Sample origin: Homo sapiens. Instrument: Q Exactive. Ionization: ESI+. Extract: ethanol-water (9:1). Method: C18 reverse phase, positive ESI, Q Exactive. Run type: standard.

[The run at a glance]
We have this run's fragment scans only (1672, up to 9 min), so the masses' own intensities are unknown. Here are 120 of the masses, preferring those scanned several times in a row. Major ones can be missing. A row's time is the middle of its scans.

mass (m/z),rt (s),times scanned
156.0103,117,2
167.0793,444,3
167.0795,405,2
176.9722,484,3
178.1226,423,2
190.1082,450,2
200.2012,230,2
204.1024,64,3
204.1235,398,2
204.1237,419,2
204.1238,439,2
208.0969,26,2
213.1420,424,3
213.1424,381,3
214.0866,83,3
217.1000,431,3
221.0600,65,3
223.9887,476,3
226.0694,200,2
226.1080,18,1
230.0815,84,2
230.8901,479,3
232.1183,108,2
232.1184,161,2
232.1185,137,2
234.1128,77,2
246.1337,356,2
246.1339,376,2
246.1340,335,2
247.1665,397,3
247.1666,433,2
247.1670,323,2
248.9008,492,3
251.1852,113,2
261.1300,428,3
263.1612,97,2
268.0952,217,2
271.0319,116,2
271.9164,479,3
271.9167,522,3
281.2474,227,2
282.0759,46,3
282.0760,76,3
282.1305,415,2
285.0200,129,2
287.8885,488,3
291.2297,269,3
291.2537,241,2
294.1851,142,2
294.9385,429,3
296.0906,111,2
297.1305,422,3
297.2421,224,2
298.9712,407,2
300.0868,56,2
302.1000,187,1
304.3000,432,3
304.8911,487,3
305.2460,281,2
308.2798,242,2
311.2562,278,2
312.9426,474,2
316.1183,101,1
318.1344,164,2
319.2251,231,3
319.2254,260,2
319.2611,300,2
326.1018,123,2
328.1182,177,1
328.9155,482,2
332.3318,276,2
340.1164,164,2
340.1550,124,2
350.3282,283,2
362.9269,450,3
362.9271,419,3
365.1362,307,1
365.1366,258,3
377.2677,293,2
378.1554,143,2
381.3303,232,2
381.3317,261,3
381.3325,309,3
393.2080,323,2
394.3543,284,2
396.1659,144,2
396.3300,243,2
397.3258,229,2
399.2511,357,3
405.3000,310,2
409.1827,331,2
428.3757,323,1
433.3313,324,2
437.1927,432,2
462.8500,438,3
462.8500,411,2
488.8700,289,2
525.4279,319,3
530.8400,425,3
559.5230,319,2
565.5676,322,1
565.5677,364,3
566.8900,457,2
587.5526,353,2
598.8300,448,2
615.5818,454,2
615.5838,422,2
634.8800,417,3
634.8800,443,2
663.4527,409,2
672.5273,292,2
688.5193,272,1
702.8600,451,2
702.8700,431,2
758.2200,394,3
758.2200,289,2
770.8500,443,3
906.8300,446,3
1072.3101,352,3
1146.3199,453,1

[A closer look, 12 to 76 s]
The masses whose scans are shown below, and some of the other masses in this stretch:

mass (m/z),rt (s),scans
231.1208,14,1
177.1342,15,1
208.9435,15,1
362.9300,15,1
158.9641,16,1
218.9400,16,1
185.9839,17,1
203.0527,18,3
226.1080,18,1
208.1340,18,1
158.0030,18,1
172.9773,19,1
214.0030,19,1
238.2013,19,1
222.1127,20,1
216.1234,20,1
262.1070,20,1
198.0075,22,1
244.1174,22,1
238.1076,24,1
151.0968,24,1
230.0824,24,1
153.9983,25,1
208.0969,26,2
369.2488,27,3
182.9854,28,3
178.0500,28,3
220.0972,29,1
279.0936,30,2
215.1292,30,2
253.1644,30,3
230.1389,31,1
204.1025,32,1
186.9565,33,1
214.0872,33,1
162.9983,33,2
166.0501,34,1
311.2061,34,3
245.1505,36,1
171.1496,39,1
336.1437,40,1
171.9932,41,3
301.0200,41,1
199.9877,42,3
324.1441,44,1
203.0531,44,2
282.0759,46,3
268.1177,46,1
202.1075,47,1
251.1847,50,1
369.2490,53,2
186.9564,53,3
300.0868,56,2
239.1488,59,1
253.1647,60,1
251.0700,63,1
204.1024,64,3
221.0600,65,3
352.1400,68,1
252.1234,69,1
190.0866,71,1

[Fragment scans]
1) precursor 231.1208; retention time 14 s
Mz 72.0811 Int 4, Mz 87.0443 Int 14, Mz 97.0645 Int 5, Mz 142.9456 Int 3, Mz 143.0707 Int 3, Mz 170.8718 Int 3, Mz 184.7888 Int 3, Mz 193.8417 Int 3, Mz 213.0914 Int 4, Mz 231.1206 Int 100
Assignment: Small ions: 72.0811 C4H10N+.

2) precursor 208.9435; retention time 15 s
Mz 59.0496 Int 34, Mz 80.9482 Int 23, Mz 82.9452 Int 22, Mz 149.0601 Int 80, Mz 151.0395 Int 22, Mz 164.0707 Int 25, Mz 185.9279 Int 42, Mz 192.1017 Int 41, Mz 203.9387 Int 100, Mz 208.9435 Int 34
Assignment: Reads as inorganic or metal-containing ion. Confidence 0.80.

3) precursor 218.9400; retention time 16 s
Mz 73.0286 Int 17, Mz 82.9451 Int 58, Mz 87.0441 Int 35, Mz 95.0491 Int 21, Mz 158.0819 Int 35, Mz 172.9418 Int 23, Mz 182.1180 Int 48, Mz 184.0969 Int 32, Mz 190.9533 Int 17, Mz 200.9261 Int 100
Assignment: Unassigned.

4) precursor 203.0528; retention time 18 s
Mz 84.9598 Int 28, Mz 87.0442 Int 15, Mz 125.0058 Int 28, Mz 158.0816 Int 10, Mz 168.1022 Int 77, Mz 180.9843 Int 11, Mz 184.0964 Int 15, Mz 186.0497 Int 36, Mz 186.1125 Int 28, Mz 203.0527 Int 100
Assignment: Best ion formula, uncertain: C12H11OS+.

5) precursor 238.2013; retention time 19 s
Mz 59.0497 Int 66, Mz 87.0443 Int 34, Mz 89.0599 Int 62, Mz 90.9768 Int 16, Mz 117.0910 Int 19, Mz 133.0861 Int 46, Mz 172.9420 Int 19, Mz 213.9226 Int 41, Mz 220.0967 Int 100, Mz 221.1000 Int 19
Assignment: Best ion formula, uncertain: C11H28NO4+. The call may need more than this one scan.

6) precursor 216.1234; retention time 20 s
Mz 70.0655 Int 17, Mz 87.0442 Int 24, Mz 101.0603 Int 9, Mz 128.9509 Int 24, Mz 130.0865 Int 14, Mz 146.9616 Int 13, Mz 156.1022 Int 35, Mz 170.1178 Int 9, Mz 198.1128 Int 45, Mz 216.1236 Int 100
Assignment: C10H18NO4+; most likely C10H17NO4 as [M+H]+. No structure assigned. Confidence 0.91.
Assigned peaks: 70.0655 C4H8N+; 87.0442 C4H7O2+; 101.0603 C5H9O2+; 130.0865 C6H12NO2+; 156.1022 C8H14NO2+; 170.1178 C9H16NO2+; 198.1128 C10H16NO3+; 216.1236 C10H18NO4+ (precursor)

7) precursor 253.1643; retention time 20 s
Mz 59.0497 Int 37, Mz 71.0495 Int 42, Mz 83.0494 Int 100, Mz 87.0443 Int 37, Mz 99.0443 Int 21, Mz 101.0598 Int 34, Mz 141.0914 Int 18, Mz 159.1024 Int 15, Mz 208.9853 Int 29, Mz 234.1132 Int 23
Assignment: C11H25O6+; most likely C11H24O6 as [M+H]+. No structure assigned. Confidence 0.88.
Assigned peaks: 59.0497 C3H7O+; 71.0495 C4H7O+; 83.0494 C5H7O+; 87.0443 C4H7O2+; 99.0443 C5H7O2+; 101.0598 C5H9O2+; 141.0914 C8H13O2+; 159.1024 C8H15O3+
Structure candidates for C11H24O6 [M+H]+, most likely first: CC(O)COCC(CO)(CO)COCC(C)O (in silico): 15%; none of these: 85%

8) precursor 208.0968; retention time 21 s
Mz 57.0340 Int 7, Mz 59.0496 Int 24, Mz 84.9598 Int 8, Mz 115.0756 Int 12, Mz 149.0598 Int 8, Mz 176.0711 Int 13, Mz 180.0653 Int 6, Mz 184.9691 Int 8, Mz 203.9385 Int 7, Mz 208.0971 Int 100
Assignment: C11H14NO3+; most likely C11H13NO3 as [M+H]+. No structure assigned. Confidence 0.85.
Assigned peaks: 57.0340 C3H5O+; 59.0496 C3H7O+; 115.0756 C6H11O2+; 149.0598 C9H9O2+; 176.0711 C10H10NO2+; 180.0653 C9H10NO3+; 208.0971 C11H14NO3+ (precursor)
Structure candidates for C11H13NO3 [M+H]+, most likely first: N-acetylphenylalanine, CC(=O)NC(Cc1ccccc1)C(=O)O: 12%; none of these: 88%

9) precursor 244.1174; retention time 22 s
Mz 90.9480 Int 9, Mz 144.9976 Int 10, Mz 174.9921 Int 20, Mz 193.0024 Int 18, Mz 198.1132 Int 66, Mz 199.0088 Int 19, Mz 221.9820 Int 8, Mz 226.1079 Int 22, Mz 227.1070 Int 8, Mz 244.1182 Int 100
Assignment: Best ion formula, uncertain: C11H18NO5+.

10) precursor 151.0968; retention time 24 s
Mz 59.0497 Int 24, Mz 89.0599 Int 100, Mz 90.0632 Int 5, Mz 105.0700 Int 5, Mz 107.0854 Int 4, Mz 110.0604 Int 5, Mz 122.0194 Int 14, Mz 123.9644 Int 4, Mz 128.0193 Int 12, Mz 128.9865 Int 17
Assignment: C6H15O4+; most likely C6H14O4 as [M+H]+. No structure assigned. Confidence 0.97.
Assigned peaks: 59.0497 C3H7O+; 89.0599 C4H9O2+
Structure candidates for C6H14O4 [M+H]+, most likely first: Triethylene glycol, OCCOCCOCCO: 46%; none of these: 54%

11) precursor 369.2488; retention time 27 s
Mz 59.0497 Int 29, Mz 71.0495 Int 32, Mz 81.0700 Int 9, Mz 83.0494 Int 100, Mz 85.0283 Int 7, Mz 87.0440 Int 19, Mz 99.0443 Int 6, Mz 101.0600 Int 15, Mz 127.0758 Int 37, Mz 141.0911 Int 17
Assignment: Best ion formula, uncertain: C17H37O8+. Confidence 0.58.
Assigned peaks: 59.0497 C3H7O+; 71.0495 C4H7O+; 81.0700 C6H9+; 83.0494 C5H7O+; 85.0283 C4H5O2+; 87.0440 C4H7O2+; 99.0443 C5H7O2+; 101.0600 C5H9O2+; 127.0758 C7H11O2+; 141.0911 C8H13O2+
Structure candidates for C17H36O8 [M+H]+, most likely first: OCCCOCC(COCCCO)(COCCCO)COCCCO: 13%; pentaerythritol propoxylate (5/4 PO/OH), CC(O)COCC(COCC(C)O)(COCC(C)O)COCC(C)O: 13%; none of these: 74%

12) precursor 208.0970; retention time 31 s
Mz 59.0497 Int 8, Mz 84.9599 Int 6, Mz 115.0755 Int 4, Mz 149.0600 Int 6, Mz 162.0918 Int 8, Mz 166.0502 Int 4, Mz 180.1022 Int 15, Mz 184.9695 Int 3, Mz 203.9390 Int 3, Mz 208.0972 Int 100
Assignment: C11H14NO3+; most likely C11H13NO3 as [M+H]+. No structure assigned. Confidence 0.71.
Assigned peaks: 59.0497 C3H7O+; 115.0755 C6H11O2+; 149.0600 C9H9O2+; 162.0918 C10H12NO+; 166.0502 C8H8NO3+; 180.1022 C10H14NO2+; 208.0972 C11H14NO3+ (precursor)

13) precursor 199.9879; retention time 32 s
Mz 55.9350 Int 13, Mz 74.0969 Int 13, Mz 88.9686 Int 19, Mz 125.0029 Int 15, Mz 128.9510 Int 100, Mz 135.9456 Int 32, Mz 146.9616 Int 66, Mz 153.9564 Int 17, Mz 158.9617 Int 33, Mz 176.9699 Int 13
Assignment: Reads as inorganic or metal-containing ion. Confidence 0.80.

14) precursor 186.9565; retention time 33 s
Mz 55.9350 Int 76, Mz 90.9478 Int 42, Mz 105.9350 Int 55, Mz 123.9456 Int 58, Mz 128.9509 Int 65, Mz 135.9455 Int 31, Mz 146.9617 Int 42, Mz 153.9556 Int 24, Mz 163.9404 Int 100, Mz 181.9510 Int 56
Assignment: Reads as inorganic or metal-containing ion. Confidence 0.80.

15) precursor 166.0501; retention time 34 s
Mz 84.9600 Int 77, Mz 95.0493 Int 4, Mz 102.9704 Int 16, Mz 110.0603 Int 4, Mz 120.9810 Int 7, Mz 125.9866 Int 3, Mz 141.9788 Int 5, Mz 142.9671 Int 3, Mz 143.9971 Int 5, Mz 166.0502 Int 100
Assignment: Reads as calcium adduct ion (CaC2H12N3O3+). Confidence 0.59.

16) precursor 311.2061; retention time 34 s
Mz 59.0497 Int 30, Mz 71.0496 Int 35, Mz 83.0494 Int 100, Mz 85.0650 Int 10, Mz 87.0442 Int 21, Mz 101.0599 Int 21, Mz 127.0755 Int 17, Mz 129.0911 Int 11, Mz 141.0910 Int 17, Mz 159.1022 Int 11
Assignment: Best ion formula, uncertain: C14H31O7+. Confidence 0.64.
Assigned peaks: 59.0497 C3H7O+; 71.0496 C4H7O+; 83.0494 C5H7O+; 85.0650 C5H9O+; 87.0442 C4H7O2+; 101.0599 C5H9O2+; 127.0755 C7H11O2+; 129.0911 C7H13O2+; 141.0910 C8H13O2+; 159.1022 C8H15O3+
Structure candidates for C14H30O7 [M+H]+, most likely first: CC(O)COCC(CO)(COCC(C)O)COCC(C)O: 15%; none of these: 85%

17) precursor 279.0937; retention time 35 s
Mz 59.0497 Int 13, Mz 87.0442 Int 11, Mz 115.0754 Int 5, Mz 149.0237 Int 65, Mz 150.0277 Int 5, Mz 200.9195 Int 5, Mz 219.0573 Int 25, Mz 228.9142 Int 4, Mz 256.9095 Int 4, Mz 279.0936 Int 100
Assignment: Ion formula C18H16OP+; adduct and structure open. A better scan would help confirm this.

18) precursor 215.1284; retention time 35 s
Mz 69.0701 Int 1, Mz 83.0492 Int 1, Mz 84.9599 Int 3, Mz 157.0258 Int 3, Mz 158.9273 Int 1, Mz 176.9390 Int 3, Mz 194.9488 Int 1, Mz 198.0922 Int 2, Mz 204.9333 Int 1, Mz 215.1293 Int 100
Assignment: Best ion formula, uncertain: C11H19O4+. This ion alone may not settle the call.

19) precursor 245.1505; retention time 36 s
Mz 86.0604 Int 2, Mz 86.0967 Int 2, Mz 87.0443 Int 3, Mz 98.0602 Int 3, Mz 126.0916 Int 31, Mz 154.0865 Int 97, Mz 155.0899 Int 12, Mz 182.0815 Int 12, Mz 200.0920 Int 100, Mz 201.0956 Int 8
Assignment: Ion formula C11H21N2O4+; adduct and structure open. Confidence 0.99.
Assigned peaks: 126.0916 C7H12NO+; 154.0865 C8H12NO2+; 182.0815 C9H12NO3+; 200.0920 C9H14NO4+

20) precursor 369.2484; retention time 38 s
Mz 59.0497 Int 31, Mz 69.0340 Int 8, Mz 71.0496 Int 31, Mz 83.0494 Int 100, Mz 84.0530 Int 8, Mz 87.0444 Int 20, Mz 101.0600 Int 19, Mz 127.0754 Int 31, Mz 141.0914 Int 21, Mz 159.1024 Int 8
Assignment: Best ion formula, uncertain: C17H37O8+. Confidence 0.58.
Assigned peaks: 59.0497 C3H7O+; 69.0340 C4H5O+; 71.0496 C4H7O+; 83.0494 C5H7O+; 87.0444 C4H7O2+; 101.0600 C5H9O2+; 127.0754 C7H11O2+; 141.0914 C8H13O2+; 159.1024 C8H15O3+
Structure candidates for C17H36O8 [M+H]+, most likely first: OCCCOCC(COCCCO)(COCCCO)COCCCO: 14%; pentaerythritol propoxylate (5/4 PO/OH), CC(O)COCC(COCC(C)O)(COCC(C)O)COCC(C)O: 14%; none of these: 72%

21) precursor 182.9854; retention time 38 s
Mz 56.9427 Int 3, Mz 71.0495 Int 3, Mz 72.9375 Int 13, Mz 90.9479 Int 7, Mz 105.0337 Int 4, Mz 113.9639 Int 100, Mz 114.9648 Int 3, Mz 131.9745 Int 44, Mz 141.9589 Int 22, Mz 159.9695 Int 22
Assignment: Reads as inorganic or metal-containing ion. Confidence 0.80.

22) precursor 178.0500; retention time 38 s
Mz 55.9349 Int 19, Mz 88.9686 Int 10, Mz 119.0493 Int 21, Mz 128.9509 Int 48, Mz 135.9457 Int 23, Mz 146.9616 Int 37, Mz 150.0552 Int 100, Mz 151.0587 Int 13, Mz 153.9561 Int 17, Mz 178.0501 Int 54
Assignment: Best ion formula, uncertain: C9H8NO3+.

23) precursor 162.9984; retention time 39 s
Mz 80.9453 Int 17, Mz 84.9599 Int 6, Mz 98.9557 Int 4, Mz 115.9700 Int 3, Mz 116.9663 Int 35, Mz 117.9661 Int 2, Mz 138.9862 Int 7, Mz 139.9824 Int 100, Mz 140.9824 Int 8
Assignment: Reads as inorganic or metal-containing ion. Confidence 0.80.

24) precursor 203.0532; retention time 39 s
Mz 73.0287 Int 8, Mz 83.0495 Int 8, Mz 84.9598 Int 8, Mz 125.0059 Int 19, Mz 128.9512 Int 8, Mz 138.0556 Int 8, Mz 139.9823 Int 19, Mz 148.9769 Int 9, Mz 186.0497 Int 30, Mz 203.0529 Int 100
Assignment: Likely Diphenylsulfoxide, [O-][S+](c1ccccc1)c1ccccc1 or a close isomer (C12H10OS, [M+H]+).

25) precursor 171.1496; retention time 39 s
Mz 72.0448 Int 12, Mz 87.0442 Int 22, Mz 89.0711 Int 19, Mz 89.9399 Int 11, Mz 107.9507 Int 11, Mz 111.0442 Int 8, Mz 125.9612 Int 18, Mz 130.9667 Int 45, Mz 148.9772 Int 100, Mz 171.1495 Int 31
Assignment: Best ion formula, uncertain: C9H19N2O+. Some main peaks are unassigned, so the spectrum may be mixed.

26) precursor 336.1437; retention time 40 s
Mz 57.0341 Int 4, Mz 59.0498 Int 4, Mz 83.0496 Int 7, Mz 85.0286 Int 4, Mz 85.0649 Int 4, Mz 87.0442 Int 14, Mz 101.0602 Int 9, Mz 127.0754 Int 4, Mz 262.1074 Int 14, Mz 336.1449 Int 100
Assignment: Best ion formula, uncertain: C17H22NO6+. This ion alone may not settle the call. Confidence 0.71.
Assigned peaks: 57.0341 C3H5O+; 59.0498 C3H7O+; 83.0496 C5H7O+; 85.0286 C4H5O2+; 85.0649 C5H9O+; 87.0442 C4H7O2+; 101.0602 C5H9O2+; 127.0754 C7H11O2+; 262.1074 C14H16NO4+; 336.1449 C17H22NO6+ (precursor)

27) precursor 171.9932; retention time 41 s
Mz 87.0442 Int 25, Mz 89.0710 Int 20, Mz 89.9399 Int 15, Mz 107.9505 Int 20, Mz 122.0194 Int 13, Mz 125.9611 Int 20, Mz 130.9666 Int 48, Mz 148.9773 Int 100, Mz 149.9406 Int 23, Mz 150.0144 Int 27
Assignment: Reads as inorganic or metal-containing ion. Confidence 0.80.

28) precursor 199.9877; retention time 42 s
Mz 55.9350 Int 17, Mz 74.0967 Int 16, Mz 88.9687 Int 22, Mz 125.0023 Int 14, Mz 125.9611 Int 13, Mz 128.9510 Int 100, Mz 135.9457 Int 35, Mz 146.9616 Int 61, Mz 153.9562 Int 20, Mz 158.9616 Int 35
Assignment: Reads as inorganic or metal-containing ion. Confidence 0.80.

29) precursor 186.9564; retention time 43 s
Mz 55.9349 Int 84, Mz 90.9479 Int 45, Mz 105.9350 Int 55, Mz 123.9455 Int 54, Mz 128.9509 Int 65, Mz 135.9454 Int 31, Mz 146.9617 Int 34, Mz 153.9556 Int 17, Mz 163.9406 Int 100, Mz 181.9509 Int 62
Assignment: Reads as inorganic or metal-containing ion. Confidence 0.80.

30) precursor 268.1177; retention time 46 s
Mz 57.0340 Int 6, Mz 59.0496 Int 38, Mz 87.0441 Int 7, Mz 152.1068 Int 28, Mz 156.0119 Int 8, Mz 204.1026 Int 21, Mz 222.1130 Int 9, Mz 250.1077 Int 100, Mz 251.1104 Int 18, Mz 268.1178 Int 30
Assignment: C13H18NO5+; most likely C13H17NO5 as [M+H]+. No structure assigned. Confidence 0.85.
Assigned peaks: 57.0340 C3H5O+; 59.0496 C3H7O+; 87.0441 C4H7O2+; 152.1068 C9H14NO+; 204.1026 C12H14NO2+; 222.1130 C12H16NO3+; 250.1077 C13H16NO4+; 268.1178 C13H18NO5+ (precursor)

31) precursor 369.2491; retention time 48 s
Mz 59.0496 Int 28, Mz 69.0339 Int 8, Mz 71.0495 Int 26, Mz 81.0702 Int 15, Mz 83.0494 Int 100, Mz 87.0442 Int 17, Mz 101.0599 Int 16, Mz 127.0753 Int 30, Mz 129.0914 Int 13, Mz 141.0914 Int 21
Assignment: Best ion formula, uncertain: C17H37O8+. Confidence 0.58.
Assigned peaks: 59.0496 C3H7O+; 69.0339 C4H5O+; 71.0495 C4H7O+; 81.0702 C6H9+; 83.0494 C5H7O+; 87.0442 C4H7O2+; 101.0599 C5H9O2+; 127.0753 C7H11O2+; 129.0914 C7H13O2+; 141.0914 C8H13O2+
Structure candidates for C17H36O8 [M+H]+, most likely first: OCCCOCC(COCCCO)(COCCCO)COCCCO: 14%; pentaerythritol propoxylate (5/4 PO/OH), CC(O)COCC(COCC(C)O)(COCC(C)O)COCC(C)O: 14%; none of these: 72%

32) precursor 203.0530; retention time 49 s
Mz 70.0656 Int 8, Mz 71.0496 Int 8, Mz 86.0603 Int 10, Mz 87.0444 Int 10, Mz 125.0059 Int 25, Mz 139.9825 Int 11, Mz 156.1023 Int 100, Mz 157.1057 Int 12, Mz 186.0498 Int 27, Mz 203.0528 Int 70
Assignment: Best ion formula, uncertain: C12H11OS+. Some main peaks are unassigned, so the spectrum may be mixed.

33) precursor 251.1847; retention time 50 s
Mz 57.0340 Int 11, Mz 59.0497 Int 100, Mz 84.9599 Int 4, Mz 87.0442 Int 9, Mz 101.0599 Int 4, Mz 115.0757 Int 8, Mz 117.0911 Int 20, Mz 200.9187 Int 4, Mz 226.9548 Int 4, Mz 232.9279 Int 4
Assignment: [M+H]+ of C12H26O5; a weak lead is Tetrapropylene glycol, CC(O)COC(C)COC(C)COC(C)CO or something close to it. Confidence 0.51. Class: Organooxygen compounds.
Assigned peaks: 57.0340 C3H5O+; 59.0497 C3H7O+; 87.0442 C4H7O2+; 101.0599 C5H9O2+; 115.0757 C6H11O2+; 117.0911 C6H13O2+
Structure candidates for C12H26O5 [M+H]+, most likely first: Tetrapropylene glycol, CC(O)COC(C)COC(C)COC(C)CO: 31%; CC(O)COCC(C)OC(C)COCC(C)O: 7%; 1-[2-[2-(2-hydroxypropoxy)propoxy]propoxy]propan-2-ol, CC(O)COCC(C)OCC(C)OCC(C)O: 6%; 3-[3-[3-(3-hydroxypropoxy)propoxy]propoxy]propan-1-ol, OCCCOCCCOCCCOCCCO: 4%; none of these: 52%

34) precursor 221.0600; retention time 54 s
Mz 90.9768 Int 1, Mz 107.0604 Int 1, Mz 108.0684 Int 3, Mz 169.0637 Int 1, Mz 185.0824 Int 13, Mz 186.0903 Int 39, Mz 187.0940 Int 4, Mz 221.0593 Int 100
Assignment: C10H10ClN4+; most likely C10H9ClN4 as [M+H]+. No structure assigned. Confidence 0.98.
Assigned peaks: 185.0824 C10H9N4+; 186.0903 C10H10N4+•; 221.0593 C10H10ClN4+ (precursor)
Structure candidates for C10H9ClN4 [M+H]+, most likely first: 4-N-(6-chloropyridazin-3-yl)benzene-1,4-diamine, Nc1ccc(Nc2ccc(Cl)nn2)cc1: 15%; 4-N-(5-chloropyrimidin-2-yl)benzene-1,4-diamine, Nc1ccc(Nc2ncc(Cl)cn2)cc1: 4%; Nc1ccc(Nc2nccc(Cl)n2)cc1 (in silico): 3%; none of these: 78%

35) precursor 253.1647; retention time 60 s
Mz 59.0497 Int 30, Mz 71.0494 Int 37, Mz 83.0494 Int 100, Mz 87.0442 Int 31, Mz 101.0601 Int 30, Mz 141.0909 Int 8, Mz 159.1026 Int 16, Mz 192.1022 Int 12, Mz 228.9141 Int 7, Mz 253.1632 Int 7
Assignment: C11H25O6+; most likely C11H24O6 as [M+H]+. No structure assigned. Confidence 0.90.
Assigned peaks: 59.0497 C3H7O+; 71.0494 C4H7O+; 83.0494 C5H7O+; 87.0442 C4H7O2+; 101.0601 C5H9O2+; 141.0909 C8H13O2+; 159.1026 C8H15O3+; 253.1632 C11H25O6+ (precursor)
Structure candidates for C11H24O6 [M+H]+, most likely first: CC(O)COCC(CO)(CO)COCC(C)O (in silico): 15%; none of these: 85%

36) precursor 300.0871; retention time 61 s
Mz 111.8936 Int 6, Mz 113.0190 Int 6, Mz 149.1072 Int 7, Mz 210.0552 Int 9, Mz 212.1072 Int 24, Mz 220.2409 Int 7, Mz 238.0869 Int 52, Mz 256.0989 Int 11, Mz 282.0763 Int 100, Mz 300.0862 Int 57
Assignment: C16H14NO5+; most likely C16H13NO5 as [M+H]+. No structure assigned. Confidence 0.89.
Assigned peaks: 210.0552 C13H8NO2+; 212.1072 C14H14NO+; 238.0869 C15H12NO2+; 282.0763 C16H12NO4+; 300.0862 C16H14NO5+ (precursor)

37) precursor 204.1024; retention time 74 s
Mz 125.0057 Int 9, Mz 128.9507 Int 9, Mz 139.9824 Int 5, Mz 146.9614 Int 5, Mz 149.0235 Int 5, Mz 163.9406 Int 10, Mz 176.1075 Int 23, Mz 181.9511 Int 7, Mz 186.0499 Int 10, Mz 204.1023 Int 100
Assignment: Ion formula C12H14NO2+; adduct and structure open. A better scan would help confirm this.

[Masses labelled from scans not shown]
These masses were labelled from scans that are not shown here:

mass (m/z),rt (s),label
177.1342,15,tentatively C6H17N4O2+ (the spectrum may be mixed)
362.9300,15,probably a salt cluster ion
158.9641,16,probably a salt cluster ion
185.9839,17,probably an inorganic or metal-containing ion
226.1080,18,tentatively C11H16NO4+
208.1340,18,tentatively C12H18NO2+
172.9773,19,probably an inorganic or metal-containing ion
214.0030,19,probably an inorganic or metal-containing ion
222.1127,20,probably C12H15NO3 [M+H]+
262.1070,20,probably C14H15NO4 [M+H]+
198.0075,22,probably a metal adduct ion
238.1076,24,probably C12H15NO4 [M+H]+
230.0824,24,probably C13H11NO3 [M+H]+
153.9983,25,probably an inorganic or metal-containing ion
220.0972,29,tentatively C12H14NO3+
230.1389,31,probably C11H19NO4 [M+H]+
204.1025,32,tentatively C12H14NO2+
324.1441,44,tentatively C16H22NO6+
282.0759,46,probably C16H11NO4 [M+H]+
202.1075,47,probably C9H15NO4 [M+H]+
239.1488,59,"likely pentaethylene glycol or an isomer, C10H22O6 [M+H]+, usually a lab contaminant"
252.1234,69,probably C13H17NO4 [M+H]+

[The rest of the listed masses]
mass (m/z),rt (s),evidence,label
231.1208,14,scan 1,unknown
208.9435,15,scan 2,probably an inorganic or metal-containing ion
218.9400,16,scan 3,unknown
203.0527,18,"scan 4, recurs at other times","tentatively C12H11OS+ (perhaps background, or a peak's tail)"
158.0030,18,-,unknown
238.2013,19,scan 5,tentatively C11H28NO4+
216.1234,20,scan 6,probably C10H17NO4 [M+H]+
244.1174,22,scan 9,tentatively C11H18NO5+
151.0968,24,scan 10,probably C6H14O4 [M+H]+
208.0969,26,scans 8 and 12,probably C11H13NO3 [M+H]+
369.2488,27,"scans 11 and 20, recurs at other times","tentatively C17H37O8+ (perhaps background, or a peak's tail)"
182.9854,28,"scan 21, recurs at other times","probably an inorganic or metal-containing ion (perhaps background, or a peak's tail)"
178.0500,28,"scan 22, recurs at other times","tentatively C9H8NO3+ (perhaps background, or a peak's tail)"
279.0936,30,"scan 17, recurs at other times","probably C18H16OP+ (perhaps background, or a peak's tail)"
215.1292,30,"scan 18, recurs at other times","tentatively C11H19O4+ (perhaps background, or a peak's tail)"
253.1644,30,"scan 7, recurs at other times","probably C11H24O6 [M+H]+ (perhaps background, or a peak's tail)"
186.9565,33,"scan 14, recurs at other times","probably an inorganic or metal-containing ion (perhaps background, or a peak's tail)"
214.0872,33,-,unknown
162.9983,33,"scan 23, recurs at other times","probably an inorganic or metal-containing ion (perhaps background, or a peak's tail)"
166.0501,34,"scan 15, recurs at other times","probably a calcium adduct ion (perhaps background, or a peak's tail)"
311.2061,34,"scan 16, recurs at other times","tentatively C14H31O7+ (perhaps background, or a peak's tail)"
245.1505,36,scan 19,C11H21N2O4+
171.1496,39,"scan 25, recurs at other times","tentatively C9H19N2O+ (the spectrum may be mixed) (perhaps background, or a peak's tail)"
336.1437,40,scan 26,tentatively C17H22NO6+
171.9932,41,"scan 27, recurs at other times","probably an inorganic or metal-containing ion (perhaps background, or a peak's tail)"
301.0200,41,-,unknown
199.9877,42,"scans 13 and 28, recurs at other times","probably an inorganic or metal-containing ion (perhaps background, or a peak's tail)"
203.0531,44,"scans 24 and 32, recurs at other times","likely Diphenylsulfoxide or an isomer, C12H10OS [M+H]+, usually a lab contaminant (perhaps background, or a peak's tail)"
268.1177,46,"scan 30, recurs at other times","probably C13H17NO5 [M+H]+ (perhaps background, or a peak's tail)"
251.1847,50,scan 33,"tentatively Tetrapropylene glycol or an isomer, C12H26O5 [M+H]+, usually a lab contaminant"
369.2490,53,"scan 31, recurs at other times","tentatively C17H37O8+ (perhaps background, or a peak's tail)"
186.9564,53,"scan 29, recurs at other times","probably an inorganic or metal-containing ion (perhaps background, or a peak's tail)"
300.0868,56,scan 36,probably C16H13NO5 [M+H]+
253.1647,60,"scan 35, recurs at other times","probably C11H24O6 [M+H]+ (perhaps background, or a peak's tail)"
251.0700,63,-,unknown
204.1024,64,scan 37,probably C12H14NO2+
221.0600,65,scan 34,probably C10H9ClN4 [M+H]+
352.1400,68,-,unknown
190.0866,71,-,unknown